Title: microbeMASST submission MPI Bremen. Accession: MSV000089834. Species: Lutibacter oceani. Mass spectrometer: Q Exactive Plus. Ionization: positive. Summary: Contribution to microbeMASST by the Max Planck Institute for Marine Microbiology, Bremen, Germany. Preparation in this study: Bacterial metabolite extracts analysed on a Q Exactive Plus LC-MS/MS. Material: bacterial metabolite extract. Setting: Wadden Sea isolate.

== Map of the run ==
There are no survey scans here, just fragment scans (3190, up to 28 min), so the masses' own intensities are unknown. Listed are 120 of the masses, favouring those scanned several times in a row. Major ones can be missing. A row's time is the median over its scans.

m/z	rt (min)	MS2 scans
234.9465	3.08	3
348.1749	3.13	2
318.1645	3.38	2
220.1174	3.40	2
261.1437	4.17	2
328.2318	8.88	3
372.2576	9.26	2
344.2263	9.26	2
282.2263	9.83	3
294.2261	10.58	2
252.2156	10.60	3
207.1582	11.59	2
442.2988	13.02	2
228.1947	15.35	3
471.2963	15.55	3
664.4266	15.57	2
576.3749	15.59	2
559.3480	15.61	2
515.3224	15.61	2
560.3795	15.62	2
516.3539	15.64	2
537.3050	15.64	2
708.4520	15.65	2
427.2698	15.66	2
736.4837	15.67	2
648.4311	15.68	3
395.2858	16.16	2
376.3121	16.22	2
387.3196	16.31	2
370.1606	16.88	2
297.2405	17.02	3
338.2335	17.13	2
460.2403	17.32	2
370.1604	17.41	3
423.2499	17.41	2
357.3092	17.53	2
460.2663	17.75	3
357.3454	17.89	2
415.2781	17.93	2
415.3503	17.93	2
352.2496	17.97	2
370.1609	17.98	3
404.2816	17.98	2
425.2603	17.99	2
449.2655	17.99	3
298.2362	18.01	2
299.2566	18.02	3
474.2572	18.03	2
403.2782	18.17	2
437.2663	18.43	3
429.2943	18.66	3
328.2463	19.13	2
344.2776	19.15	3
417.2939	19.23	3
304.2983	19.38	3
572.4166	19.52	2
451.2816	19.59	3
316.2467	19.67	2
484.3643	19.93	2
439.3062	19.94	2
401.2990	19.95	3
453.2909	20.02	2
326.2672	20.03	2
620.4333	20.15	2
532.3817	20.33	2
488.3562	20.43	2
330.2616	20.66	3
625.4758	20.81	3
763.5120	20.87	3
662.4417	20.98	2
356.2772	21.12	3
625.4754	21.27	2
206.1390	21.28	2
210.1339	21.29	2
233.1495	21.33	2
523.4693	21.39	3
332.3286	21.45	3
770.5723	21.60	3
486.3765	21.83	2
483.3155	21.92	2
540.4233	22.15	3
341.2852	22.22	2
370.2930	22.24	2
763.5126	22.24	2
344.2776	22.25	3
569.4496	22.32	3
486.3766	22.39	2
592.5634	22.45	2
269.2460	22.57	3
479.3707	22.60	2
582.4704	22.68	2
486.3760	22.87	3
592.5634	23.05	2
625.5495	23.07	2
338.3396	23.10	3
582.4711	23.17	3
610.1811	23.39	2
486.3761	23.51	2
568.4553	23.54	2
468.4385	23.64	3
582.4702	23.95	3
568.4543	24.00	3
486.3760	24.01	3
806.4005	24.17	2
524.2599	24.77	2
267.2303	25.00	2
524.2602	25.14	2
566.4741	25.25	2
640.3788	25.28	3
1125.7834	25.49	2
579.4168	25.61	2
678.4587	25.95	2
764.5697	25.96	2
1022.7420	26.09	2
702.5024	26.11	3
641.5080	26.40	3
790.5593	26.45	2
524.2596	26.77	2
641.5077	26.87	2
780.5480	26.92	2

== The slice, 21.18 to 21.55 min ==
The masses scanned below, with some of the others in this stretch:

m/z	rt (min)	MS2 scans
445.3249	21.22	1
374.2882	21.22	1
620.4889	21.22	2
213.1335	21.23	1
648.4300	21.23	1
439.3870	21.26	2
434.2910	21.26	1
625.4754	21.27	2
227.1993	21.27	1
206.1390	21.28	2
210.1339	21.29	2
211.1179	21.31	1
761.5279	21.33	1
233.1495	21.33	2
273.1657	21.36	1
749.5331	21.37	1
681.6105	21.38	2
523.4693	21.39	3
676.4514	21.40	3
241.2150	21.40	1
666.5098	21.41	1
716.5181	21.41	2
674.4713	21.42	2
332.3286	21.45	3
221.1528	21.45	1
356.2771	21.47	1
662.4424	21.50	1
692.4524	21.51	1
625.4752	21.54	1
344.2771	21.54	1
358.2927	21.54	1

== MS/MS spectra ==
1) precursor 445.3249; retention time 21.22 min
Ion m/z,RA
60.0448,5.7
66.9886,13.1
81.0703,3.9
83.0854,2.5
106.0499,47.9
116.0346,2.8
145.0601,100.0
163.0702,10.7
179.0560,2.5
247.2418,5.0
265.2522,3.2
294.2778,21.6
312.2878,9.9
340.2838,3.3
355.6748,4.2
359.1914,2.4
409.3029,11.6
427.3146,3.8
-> Likely formula C23H44N2O6 ([M+H]+, ion C23H45N2O6+). Estimated probability 0.95. Likely class: Carboxylic acids and derivatives.
Chance of each structure for C23H44N2O6 [M+H]+:
  21% CCCCCCCCCCCCCCCC(O)CC(=O)NCC(=O)NC(CO)C(=O)O (in silico)
  79% something else
Annotated peaks:
  60.0448 C2H6NO+
  106.0499 C3H8NO3+
  145.0601 C5H9N2O3+
  163.0702 C5H11N2O4+
  247.2418 C18H31+
  294.2778 C19H36NO+

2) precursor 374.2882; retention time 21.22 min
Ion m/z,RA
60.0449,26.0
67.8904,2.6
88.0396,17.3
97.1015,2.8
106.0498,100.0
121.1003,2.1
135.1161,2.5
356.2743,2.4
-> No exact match. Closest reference: 3-hydroxyhexadecanoyl serine, CCCCCCCCCCCCCC(O)CC(=O)NC(CO)C(=O)O ([M+H]+ 360.2744), shifted by +14.0157 (+CH2). Formula C20H39NO5, [M+H]+. Reads as one more CH2 (methylated form or homolog). The scaffold is a hypothesis.
Annotated peaks:
  60.0449 C2H6NO+
  88.0396 C3H6NO2+
  97.1015 C7H13+
  106.0498 C3H8NO3+
  121.1003 C9H13+
  135.1161 C10H15+

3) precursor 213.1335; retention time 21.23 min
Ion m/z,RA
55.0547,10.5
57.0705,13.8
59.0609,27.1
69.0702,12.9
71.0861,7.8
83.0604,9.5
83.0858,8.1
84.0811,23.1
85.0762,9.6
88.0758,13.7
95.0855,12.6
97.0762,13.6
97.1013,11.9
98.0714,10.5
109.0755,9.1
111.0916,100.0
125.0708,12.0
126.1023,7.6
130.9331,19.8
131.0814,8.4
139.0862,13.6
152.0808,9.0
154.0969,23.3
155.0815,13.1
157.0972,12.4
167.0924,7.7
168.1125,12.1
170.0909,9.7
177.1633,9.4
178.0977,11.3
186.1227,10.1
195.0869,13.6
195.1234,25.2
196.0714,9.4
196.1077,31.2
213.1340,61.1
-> Tentative composition C9H17N4O2+. Estimated probability 0.78.
Annotated peaks:
  55.0547 C4H7+
  57.0705 C4H9+
  59.0609 C2H7N2+
  69.0702 C5H9+
  71.0861 C5H11+
  83.0604 C4H7N2+
  83.0858 C6H11+
  84.0811 C5H10N+
  85.0762 C4H9N2+
  88.0758 C4H10NO+
  95.0855 C7H11+
  97.0762 C5H9N2+
  97.1013 C7H13+
  98.0714 C4H8N3+
  109.0755 C6H9N2+
  111.0916 C6H11N2+
  125.0708 C6H9N2O+
  126.1023 C6H12N3+
  131.0814 C5H11N2O2+
  139.0862 C7H11N2O+
  152.0808 C7H10N3O+
  154.0969 C7H12N3O+
  155.0815 C7H11N2O2+
  157.0972 C7H13N2O2+
  167.0924 C7H11N4O+
  168.1125 C8H14N3O+
  178.0977 C9H12N3O+
  186.1227 C8H16N3O2+
  195.1234 C9H15N4O+
  196.1077 C9H14N3O2+
  213.1340 precursor

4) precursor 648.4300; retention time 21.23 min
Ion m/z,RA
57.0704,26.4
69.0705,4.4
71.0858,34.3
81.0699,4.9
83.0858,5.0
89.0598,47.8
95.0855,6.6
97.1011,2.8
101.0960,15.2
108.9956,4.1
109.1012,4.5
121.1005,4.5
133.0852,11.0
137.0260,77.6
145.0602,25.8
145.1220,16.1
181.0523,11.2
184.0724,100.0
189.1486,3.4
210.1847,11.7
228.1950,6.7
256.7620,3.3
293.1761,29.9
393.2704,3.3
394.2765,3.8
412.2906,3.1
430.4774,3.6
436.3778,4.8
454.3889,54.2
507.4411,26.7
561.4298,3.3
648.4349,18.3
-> Fragments with one fitting formula: 145.1220 C8H17O2+, 145.0602 C5H9N2O3+, 101.0960 C6H13O+, 95.0855 C7H11+, 89.0598 C4H9O2+, 71.0858 C5H11+, 57.0704 C4H9+. Formula: undetermined. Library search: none.

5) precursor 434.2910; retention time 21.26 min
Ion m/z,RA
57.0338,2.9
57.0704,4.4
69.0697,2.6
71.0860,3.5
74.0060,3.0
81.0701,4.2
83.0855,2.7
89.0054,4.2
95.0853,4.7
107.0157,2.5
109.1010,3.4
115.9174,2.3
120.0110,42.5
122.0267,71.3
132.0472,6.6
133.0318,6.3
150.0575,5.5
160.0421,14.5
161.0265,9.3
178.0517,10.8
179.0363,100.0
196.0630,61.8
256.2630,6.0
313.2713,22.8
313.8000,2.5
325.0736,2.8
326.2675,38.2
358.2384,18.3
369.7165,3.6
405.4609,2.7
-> Ion formula C22H44NO5S+; adduct and structure open. Estimated probability 1.00. Likely class: Carboxylic acids and derivatives.
Annotated peaks:
  57.0704 C4H9+
  81.0701 C6H9+
  89.0054 C3H5OS+
  95.0853 C7H11+
  120.0110 C3H6NO2S+
  122.0267 C3H8NO2S+
  132.0472 C5H10NOS+
  133.0318 C5H9O2S+
  150.0575 C5H12NO2S+
  160.0421 C6H10NO2S+
  161.0265 C6H9O3S+
  196.0630 C6H14NO4S+
  256.2630 C16H34NO+
  326.2675 C19H36NO3+

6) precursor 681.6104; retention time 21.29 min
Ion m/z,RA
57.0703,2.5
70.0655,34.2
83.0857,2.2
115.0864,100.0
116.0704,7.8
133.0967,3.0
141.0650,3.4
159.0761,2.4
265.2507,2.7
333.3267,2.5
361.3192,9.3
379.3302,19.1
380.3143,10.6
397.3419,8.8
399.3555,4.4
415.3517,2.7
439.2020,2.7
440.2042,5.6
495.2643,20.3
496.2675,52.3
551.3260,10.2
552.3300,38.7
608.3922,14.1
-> Likely formula C41H80N2O5 ([M+H]+, ion C41H81N2O5+). Estimated probability 1.00. Likely class: Carboxylic acids and derivatives.
Chance of each structure for C41H80N2O5 [M+H]+:
  43% CCCCCCCCCCCCCCCCCC(=O)OC(CCCCCCCCCCCCCCC)CC(=O)NC(CCCN)C(=O)O
  6% CCCCCCCCCCCCCCCCCC(=O)OC(CCCCCCCCC)CCCCCCCC(=O)NC(CCCN)C(=O)O
  51% something else
Annotated peaks:
  70.0655 C4H8N+
  115.0864 C5H11N2O+
  116.0704 C5H10NO2+
  361.3192 C23H41N2O+
  379.3302 C23H43N2O2+
  380.3143 C23H42NO3+
  397.3419 C23H45N2O3+

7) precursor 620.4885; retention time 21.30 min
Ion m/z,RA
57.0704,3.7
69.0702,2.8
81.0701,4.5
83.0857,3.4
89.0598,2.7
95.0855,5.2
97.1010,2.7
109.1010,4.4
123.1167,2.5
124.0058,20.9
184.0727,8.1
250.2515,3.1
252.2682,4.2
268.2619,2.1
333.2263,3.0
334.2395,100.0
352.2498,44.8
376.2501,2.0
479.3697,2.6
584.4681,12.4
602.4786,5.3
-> [M+H]+ of C34H69NO6S; a weak lead is Sulfobacin A, CC(C)CCCCCCCCCCCC(O)CC(=O)NC(CS(=O)(=O)O)C(O)CCCCCCCCCCCC(C)C or something close to it. Estimated probability 0.55. Likely class: Fatty Acyls.
Annotated peaks:
  81.0701 C6H9+
  95.0855 C7H11+
  109.1010 C8H13+
  124.0058 C2H6NO3S+
  252.2682 C17H34N+
  334.2395 C17H36NO3S+
  352.2498 C17H38NO4S+
  584.4681 C34H66NO4S+
  602.4786 C34H68NO5S+

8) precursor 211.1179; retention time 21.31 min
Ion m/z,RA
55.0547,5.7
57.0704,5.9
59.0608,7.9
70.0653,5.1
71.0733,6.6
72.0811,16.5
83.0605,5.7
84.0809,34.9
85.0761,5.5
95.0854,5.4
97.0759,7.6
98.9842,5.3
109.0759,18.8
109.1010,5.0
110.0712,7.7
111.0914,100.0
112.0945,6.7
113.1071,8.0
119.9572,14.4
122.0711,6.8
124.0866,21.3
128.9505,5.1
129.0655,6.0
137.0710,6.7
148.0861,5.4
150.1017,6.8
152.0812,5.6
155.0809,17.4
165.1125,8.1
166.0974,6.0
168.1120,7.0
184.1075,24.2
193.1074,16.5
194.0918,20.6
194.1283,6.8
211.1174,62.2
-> Ion formula C9H15N4O2+; adduct and structure open. Estimated probability 0.98.
Annotated peaks:
  55.0547 C4H7+
  57.0704 C4H9+
  59.0608 C2H7N2+
  70.0653 C4H8N+
  72.0811 C4H10N+
  83.0605 C4H7N2+
  84.0809 C5H10N+
  85.0761 C4H9N2+
  95.0854 C7H11+
  97.0759 C5H9N2+
  109.0759 C6H9N2+
  110.0712 C5H8N3+
  111.0914 C6H11N2+
  113.1071 C6H13N2+
  122.0711 C6H8N3+
  124.0866 C6H10N3+
  129.0655 C5H9N2O2+
  137.0710 C7H9N2O+
  148.0861 C8H10N3+
  150.1017 C8H12N3+
  152.0812 C7H10N3O+
  155.0809 C7H11N2O2+
  165.1125 C8H13N4+
  166.0974 C8H12N3O+
  168.1120 C8H14N3O+
  184.1075 C8H14N3O2+
  193.1074 C9H13N4O+
  194.0918 C9H12N3O2+
  211.1174 precursor

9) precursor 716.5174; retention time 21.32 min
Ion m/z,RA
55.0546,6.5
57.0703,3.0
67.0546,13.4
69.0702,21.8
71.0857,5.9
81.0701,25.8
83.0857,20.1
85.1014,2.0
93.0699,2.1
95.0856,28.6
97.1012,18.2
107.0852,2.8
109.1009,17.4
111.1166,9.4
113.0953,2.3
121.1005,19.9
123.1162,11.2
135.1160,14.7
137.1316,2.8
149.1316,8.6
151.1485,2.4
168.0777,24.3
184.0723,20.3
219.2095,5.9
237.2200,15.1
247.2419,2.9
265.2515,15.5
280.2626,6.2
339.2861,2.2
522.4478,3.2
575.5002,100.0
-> Ion formula C39H75NO8P+; adduct and structure open. Estimated probability 1.00. Likely class: Glycerophospholipids.
Annotated peaks:
  55.0546 C4H7+
  67.0546 C5H7+
  69.0702 C5H9+
  71.0857 C5H11+
  81.0701 C6H9+
  83.0857 C6H11+
  95.0856 C7H11+
  97.1012 C7H13+
  109.1009 C8H13+
  111.1166 C8H15+
  121.1005 C9H13+
  123.1162 C9H15+
  135.1160 C10H15+
  149.1316 C11H17+
  168.0777 C5H15NO3P+
  184.0723 C5H15NO4P+
  219.2095 C16H27+
  237.2200 C16H29O+
  265.2515 C18H33O+
  280.2626 C18H34NO+
  575.5002 C37H67O4+

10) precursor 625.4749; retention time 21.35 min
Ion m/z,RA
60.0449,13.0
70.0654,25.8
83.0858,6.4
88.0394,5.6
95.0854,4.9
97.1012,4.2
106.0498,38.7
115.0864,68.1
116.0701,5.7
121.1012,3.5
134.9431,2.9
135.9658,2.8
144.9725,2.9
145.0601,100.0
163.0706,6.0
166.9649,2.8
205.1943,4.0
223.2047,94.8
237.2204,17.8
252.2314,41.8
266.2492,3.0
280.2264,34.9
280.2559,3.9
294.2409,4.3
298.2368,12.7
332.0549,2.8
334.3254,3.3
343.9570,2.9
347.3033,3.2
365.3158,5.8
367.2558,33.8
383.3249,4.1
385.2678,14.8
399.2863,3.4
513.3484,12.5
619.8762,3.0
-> Likely formula C35H64N2O7 ([M+H]+, ion C35H65N2O7+). Estimated probability 0.98. Likely class: Carboxylic acids and derivatives.
Chance of each structure for C35H64N2O7 [M+H]+:
  18% CCCCCC=CCCCCCCCC(=O)OC(CCCCCCC)CCCCCCC(=O)NCC(=O)NC(CO)C(=O)O
  9% CC(C)CCCCCCCC=CCCC(=O)OC(CCCCCCCCCC(C)C)CC(=O)NCC(=O)NC(CO)C(=O)O (in silico)
  73% something else
Annotated peaks:
  60.0449 C2H6NO+
  70.0654 C4H8N+
  83.0858 C6H11+
  88.0394 C3H6NO2+
  95.0854 C7H11+
  97.1012 C7H13+
  106.0498 C3H8NO3+
  115.0864 C5H11N2O+
  116.0701 C5H10NO2+
  145.0601 C5H9N2O3+
  163.0706 C5H11N2O4+
  205.1943 C15H25+
  223.2047 C15H27O+
  237.2204 C16H29O+
  252.2314 C16H30NO+
  280.2264 C17H30NO2+
  298.2368 C17H32NO3+
  365.3158 C22H41N2O2+
  383.3249 C22H43N2O3+
  385.2678 C20H37N2O5+

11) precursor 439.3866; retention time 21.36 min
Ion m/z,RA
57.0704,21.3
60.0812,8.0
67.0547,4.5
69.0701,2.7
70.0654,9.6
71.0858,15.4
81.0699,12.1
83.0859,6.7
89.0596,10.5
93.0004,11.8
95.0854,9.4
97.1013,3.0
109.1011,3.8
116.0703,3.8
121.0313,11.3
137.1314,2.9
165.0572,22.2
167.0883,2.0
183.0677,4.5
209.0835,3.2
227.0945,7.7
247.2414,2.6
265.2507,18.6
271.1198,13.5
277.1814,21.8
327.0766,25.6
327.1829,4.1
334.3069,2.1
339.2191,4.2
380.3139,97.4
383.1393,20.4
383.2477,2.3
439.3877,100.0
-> Neutral losses: C3H9N to 380.3139. Fragments with one fitting formula: 95.0854 C7H11+, 89.0596 C4H9O2+, 83.0859 C6H11+, 81.0699 C6H9+, 71.0858 C5H11+, 70.0654 C4H8N+, 60.0812 C3H10N+, 57.0704 C4H9+. Candidate ion formulas, none certain: C26H51N2O3+, score 0.27. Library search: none.

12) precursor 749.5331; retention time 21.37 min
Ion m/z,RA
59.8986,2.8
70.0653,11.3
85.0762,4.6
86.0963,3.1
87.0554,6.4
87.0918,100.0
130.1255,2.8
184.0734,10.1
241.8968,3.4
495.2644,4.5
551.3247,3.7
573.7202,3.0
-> Fragments with one fitting formula: 87.0918 C4H11N2+, 87.0554 C3H7N2O+, 70.0653 C4H8N+. Formula: undetermined. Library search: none.

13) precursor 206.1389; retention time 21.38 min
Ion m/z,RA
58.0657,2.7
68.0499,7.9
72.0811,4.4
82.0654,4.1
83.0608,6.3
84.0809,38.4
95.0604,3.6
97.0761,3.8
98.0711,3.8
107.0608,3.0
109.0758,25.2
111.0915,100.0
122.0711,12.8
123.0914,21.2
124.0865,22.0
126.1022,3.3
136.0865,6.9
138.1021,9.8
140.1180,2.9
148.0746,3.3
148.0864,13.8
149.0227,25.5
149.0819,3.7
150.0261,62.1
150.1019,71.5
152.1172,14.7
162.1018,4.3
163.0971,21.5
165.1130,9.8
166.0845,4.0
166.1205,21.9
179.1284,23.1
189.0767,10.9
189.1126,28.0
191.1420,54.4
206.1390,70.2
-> Ion formula C10H16N5+; adduct and structure open. Estimated probability 0.93.
Annotated peaks:
  68.0499 C4H6N+
  72.0811 C4H10N+
  82.0654 C5H8N+
  83.0608 C4H7N2+
  84.0809 C5H10N+
  109.0758 C6H9N2+
  111.0915 C6H11N2+
  122.0711 C6H8N3+
  123.0914 C7H11N2+
  124.0865 C6H10N3+
  136.0865 C7H10N3+
  138.1021 C7H12N3+
  148.0864 C8H10N3+
  150.1019 C8H12N3+
  152.1172 C8H14N3+
  162.1018 C9H12N3+
  163.0971 C8H11N4+
  165.1130 C8H13N4+
  166.1205 C8H14N4+•
  179.1284 C9H15N4+
  189.1126 C10H13N4+
  206.1390 precursor

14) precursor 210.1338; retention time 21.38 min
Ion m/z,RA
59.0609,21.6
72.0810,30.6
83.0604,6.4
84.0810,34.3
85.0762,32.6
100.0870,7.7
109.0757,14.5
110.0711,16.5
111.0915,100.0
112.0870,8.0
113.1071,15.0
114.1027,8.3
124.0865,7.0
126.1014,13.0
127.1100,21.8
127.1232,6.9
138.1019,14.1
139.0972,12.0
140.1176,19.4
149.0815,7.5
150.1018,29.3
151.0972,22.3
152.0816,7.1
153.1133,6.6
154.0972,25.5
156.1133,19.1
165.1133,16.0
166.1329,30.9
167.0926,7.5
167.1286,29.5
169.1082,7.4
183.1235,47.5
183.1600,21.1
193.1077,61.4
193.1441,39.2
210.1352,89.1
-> Ion formula C9H16N5O+; adduct and structure open. Estimated probability 0.93.
Annotated peaks:
  59.0609 C2H7N2+
  72.0810 C4H10N+
  83.0604 C4H7N2+
  84.0810 C5H10N+
  85.0762 C4H9N2+
  100.0870 C4H10N3+
  109.0757 C6H9N2+
  110.0711 C5H8N3+
  111.0915 C6H11N2+
  112.0870 C5H10N3+
  113.1071 C6H13N2+
  114.1027 C5H12N3+
  124.0865 C6H10N3+
  126.1014 C6H12N3+
  127.1232 C7H15N2+
  138.1019 C7H12N3+
  139.0972 C6H11N4+
  140.1176 C7H14N3+
  149.0815 C7H9N4+
  150.1018 C8H12N3+
  151.0972 C7H11N4+
  152.0816 C7H10N3O+
  153.1133 C7H13N4+
  154.0972 C7H12N3O+
  156.1133 C7H14N3O+
  165.1133 C8H13N4+
  167.0926 C7H11N4O+
  167.1286 C8H15N4+
  169.1082 C7H13N4O+
  183.1235 C8H15N4O+
  193.1077 C9H13N4O+
  210.1352 precursor

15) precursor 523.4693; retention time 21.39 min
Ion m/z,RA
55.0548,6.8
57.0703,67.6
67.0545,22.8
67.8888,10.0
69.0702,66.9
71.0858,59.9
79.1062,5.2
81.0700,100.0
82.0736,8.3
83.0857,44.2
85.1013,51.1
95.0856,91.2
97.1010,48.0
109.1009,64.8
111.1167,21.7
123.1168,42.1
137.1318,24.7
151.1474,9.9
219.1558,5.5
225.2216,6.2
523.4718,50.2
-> Formula only (level 4): ion C33H63O4+; adduct uncertain.
Annotated peaks:
  55.0548 C4H7+
  57.0703 C4H9+
  67.0545 C5H7+
  69.0702 C5H9+
  71.0858 C5H11+
  81.0700 C6H9+
  83.0857 C6H11+
  85.1013 C6H13+
  95.0856 C7H11+
  97.1010 C7H13+
  109.1009 C8H13+
  111.1167 C8H15+
  123.1168 C9H15+
  137.1318 C10H17+
  151.1474 C11H19+
  225.2216 C15H29O+
  523.4718 precursor

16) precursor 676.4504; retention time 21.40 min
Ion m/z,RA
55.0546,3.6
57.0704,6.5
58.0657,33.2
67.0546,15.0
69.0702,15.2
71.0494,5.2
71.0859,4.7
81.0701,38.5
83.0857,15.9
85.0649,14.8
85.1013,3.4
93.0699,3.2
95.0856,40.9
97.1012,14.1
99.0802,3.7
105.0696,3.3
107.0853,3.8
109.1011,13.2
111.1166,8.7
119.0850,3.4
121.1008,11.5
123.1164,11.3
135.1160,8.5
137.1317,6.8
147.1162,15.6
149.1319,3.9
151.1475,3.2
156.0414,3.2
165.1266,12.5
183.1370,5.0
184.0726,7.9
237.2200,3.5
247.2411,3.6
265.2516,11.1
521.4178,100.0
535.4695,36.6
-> Tentative composition C37H67KNO7+. This ion alone may not settle the call. Estimated probability 0.74.
Annotated peaks:
  57.0704 C4H9+
  58.0657 C3H8N+
  67.0546 C5H7+
  69.0702 C5H9+
  71.0494 C4H7O+
  71.0859 C5H11+
  81.0701 C6H9+
  83.0857 C6H11+
  85.0649 C5H9O+
  95.0856 C7H11+
  97.1012 C7H13+
  109.1011 C8H13+
  111.1166 C8H15+
  121.1008 C9H13+
  123.1164 C9H15+
  135.1160 C10H15+
  137.1317 C10H17+
  147.1162 C11H15+
  165.1266 C11H17O+
  183.1370 C11H19O2+
  265.2516 C18H33O+
  521.4178 C32H57O5+
  535.4695 C34H63O4+

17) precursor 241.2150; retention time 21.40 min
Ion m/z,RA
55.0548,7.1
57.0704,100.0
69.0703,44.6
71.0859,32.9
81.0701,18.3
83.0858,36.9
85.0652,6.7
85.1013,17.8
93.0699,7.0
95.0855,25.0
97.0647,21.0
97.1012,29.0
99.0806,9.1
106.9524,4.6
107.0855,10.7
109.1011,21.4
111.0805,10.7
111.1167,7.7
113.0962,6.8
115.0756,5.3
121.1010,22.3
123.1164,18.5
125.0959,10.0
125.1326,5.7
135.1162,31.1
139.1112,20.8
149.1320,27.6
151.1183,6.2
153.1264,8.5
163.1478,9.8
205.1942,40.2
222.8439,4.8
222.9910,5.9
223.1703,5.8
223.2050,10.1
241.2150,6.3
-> Level 3: related to FA 14:1, with +CH2 (+14.0157 Da). That gives C15H28O2 ([M+H]+). Most simply one more CH2 (methylated form or homolog), position undetermined. The formula is firmer than the structure.
Annotated peaks:
  55.0548 C4H7+
  57.0704 C4H9+
  69.0703 C5H9+
  71.0859 C5H11+
  81.0701 C6H9+
  83.0858 C6H11+
  85.0652 C5H9O+
  85.1013 C6H13+
  93.0699 C7H9+
  95.0855 C7H11+
  97.0647 C6H9O+
  97.1012 C7H13+
  99.0806 C6H11O+
  107.0855 C8H11+
  109.1011 C8H13+
  111.0805 C7H11O+
  111.1167 C8H15+
  113.0962 C7H13O+
  115.0756 C6H11O2+
  121.1010 C9H13+
  123.1164 C9H15+
  125.0959 C8H13O+
  125.1326 C9H17+
  139.1112 C9H15O+
  153.1264 C10H17O+
  163.1478 C12H19+
  205.1942 C15H25+
  223.2050 C15H27O+
  241.2150 precursor

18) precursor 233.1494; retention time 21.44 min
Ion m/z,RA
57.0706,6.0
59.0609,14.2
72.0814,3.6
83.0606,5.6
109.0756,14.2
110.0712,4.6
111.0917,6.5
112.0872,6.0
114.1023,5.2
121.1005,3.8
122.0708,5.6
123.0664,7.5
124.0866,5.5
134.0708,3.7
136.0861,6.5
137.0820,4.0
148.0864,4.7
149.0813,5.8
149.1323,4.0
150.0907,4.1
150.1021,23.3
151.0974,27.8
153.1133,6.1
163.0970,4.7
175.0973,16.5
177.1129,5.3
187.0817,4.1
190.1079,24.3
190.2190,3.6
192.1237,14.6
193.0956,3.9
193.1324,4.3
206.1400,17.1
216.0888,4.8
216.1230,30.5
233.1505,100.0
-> Ion formula C11H17N6+; adduct and structure open. Estimated probability 0.99.
Annotated peaks:
  57.0706 C4H9+
  59.0609 C2H7N2+
  72.0814 C4H10N+
  83.0606 C4H7N2+
  109.0756 C6H9N2+
  110.0712 C5H8N3+
  111.0917 C6H11N2+
  112.0872 C5H10N3+
  114.1023 C5H12N3+
  122.0708 C6H8N3+
  123.0664 C5H7N4+
  124.0866 C6H10N3+
  134.0708 C7H8N3+
  136.0861 C7H10N3+
  137.0820 C6H9N4+
  148.0864 C8H10N3+
  149.0813 C7H9N4+
  150.0907 C7H10N4+•
  150.1021 C8H12N3+
  151.0974 C7H11N4+
  153.1133 C7H13N4+
  163.0970 C8H11N4+
  175.0973 C9H11N4+
  190.1079 C9H12N5+
  192.1237 C9H14N5+
  193.1324 C9H15N5+•
  206.1400 C10H16N5+
  233.1505 precursor

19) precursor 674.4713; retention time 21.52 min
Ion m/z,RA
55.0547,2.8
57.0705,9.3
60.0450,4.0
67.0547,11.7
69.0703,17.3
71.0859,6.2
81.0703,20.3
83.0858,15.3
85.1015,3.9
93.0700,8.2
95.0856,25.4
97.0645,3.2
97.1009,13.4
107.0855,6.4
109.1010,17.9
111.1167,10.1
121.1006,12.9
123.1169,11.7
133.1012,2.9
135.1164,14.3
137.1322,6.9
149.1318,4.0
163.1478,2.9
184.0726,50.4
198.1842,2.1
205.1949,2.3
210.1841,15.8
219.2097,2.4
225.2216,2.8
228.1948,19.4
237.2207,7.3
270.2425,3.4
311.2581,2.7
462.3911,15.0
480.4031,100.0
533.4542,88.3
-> Ion formula C36H69NO8P+; adduct and structure open. Estimated probability 0.98. Likely class: Glycerophospholipids.
Annotated peaks:
  57.0705 C4H9+
  67.0547 C5H7+
  69.0703 C5H9+
  71.0859 C5H11+
  81.0703 C6H9+
  83.0858 C6H11+
  93.0700 C7H9+
  95.0856 C7H11+
  97.1009 C7H13+
  107.0855 C8H11+
  109.1010 C8H13+
  111.1167 C8H15+
  121.1006 C9H13+
  123.1169 C9H15+
  135.1164 C10H15+
  137.1322 C10H17+
  184.0726 C5H15NO4P+
  210.1841 C13H24NO+
  228.1948 C13H26NO2+
  237.2207 C16H29O+
  480.4031 C29H54NO4+
  533.4542 C34H61O4+

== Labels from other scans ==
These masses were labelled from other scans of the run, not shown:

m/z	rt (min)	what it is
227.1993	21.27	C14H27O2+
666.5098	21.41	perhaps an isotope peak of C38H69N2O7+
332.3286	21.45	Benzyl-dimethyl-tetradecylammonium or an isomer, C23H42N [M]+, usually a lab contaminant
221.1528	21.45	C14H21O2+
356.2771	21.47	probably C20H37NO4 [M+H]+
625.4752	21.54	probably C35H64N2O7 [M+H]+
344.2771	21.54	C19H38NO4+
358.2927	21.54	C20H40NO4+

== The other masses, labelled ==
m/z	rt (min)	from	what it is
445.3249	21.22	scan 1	probably C23H44N2O6 [M+H]+
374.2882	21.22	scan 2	probably C20H39NO5 [M+H]+
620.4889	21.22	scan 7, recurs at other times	tentatively Sulfobacin A or an isomer, C34H69NO6S [M+H]+ (perhaps background, or a peak's tail)
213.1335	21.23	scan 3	tentatively C9H17N4O2+
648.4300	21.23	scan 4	unknown
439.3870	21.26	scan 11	unknown
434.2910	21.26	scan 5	C22H44NO5S+
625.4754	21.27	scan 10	probably C35H64N2O7 [M+H]+
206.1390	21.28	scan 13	C10H16N5+
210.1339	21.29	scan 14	C9H16N5O+
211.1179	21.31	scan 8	C9H15N4O2+
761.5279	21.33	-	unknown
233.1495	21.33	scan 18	C11H17N6+
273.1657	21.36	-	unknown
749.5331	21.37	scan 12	unknown
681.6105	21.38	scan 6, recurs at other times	probably C41H80N2O5 [M+H]+ (perhaps background, or a peak's tail)
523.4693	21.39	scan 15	C33H63O4+
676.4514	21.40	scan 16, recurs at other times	tentatively C37H67KNO7+ (perhaps background, or a peak's tail)
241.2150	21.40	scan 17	probably C15H28O2 [M+H]+
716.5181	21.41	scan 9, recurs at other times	C39H75NO8P+ (perhaps background, or a peak's tail)
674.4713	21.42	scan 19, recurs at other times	C36H69NO8P+ (perhaps background, or a peak's tail)
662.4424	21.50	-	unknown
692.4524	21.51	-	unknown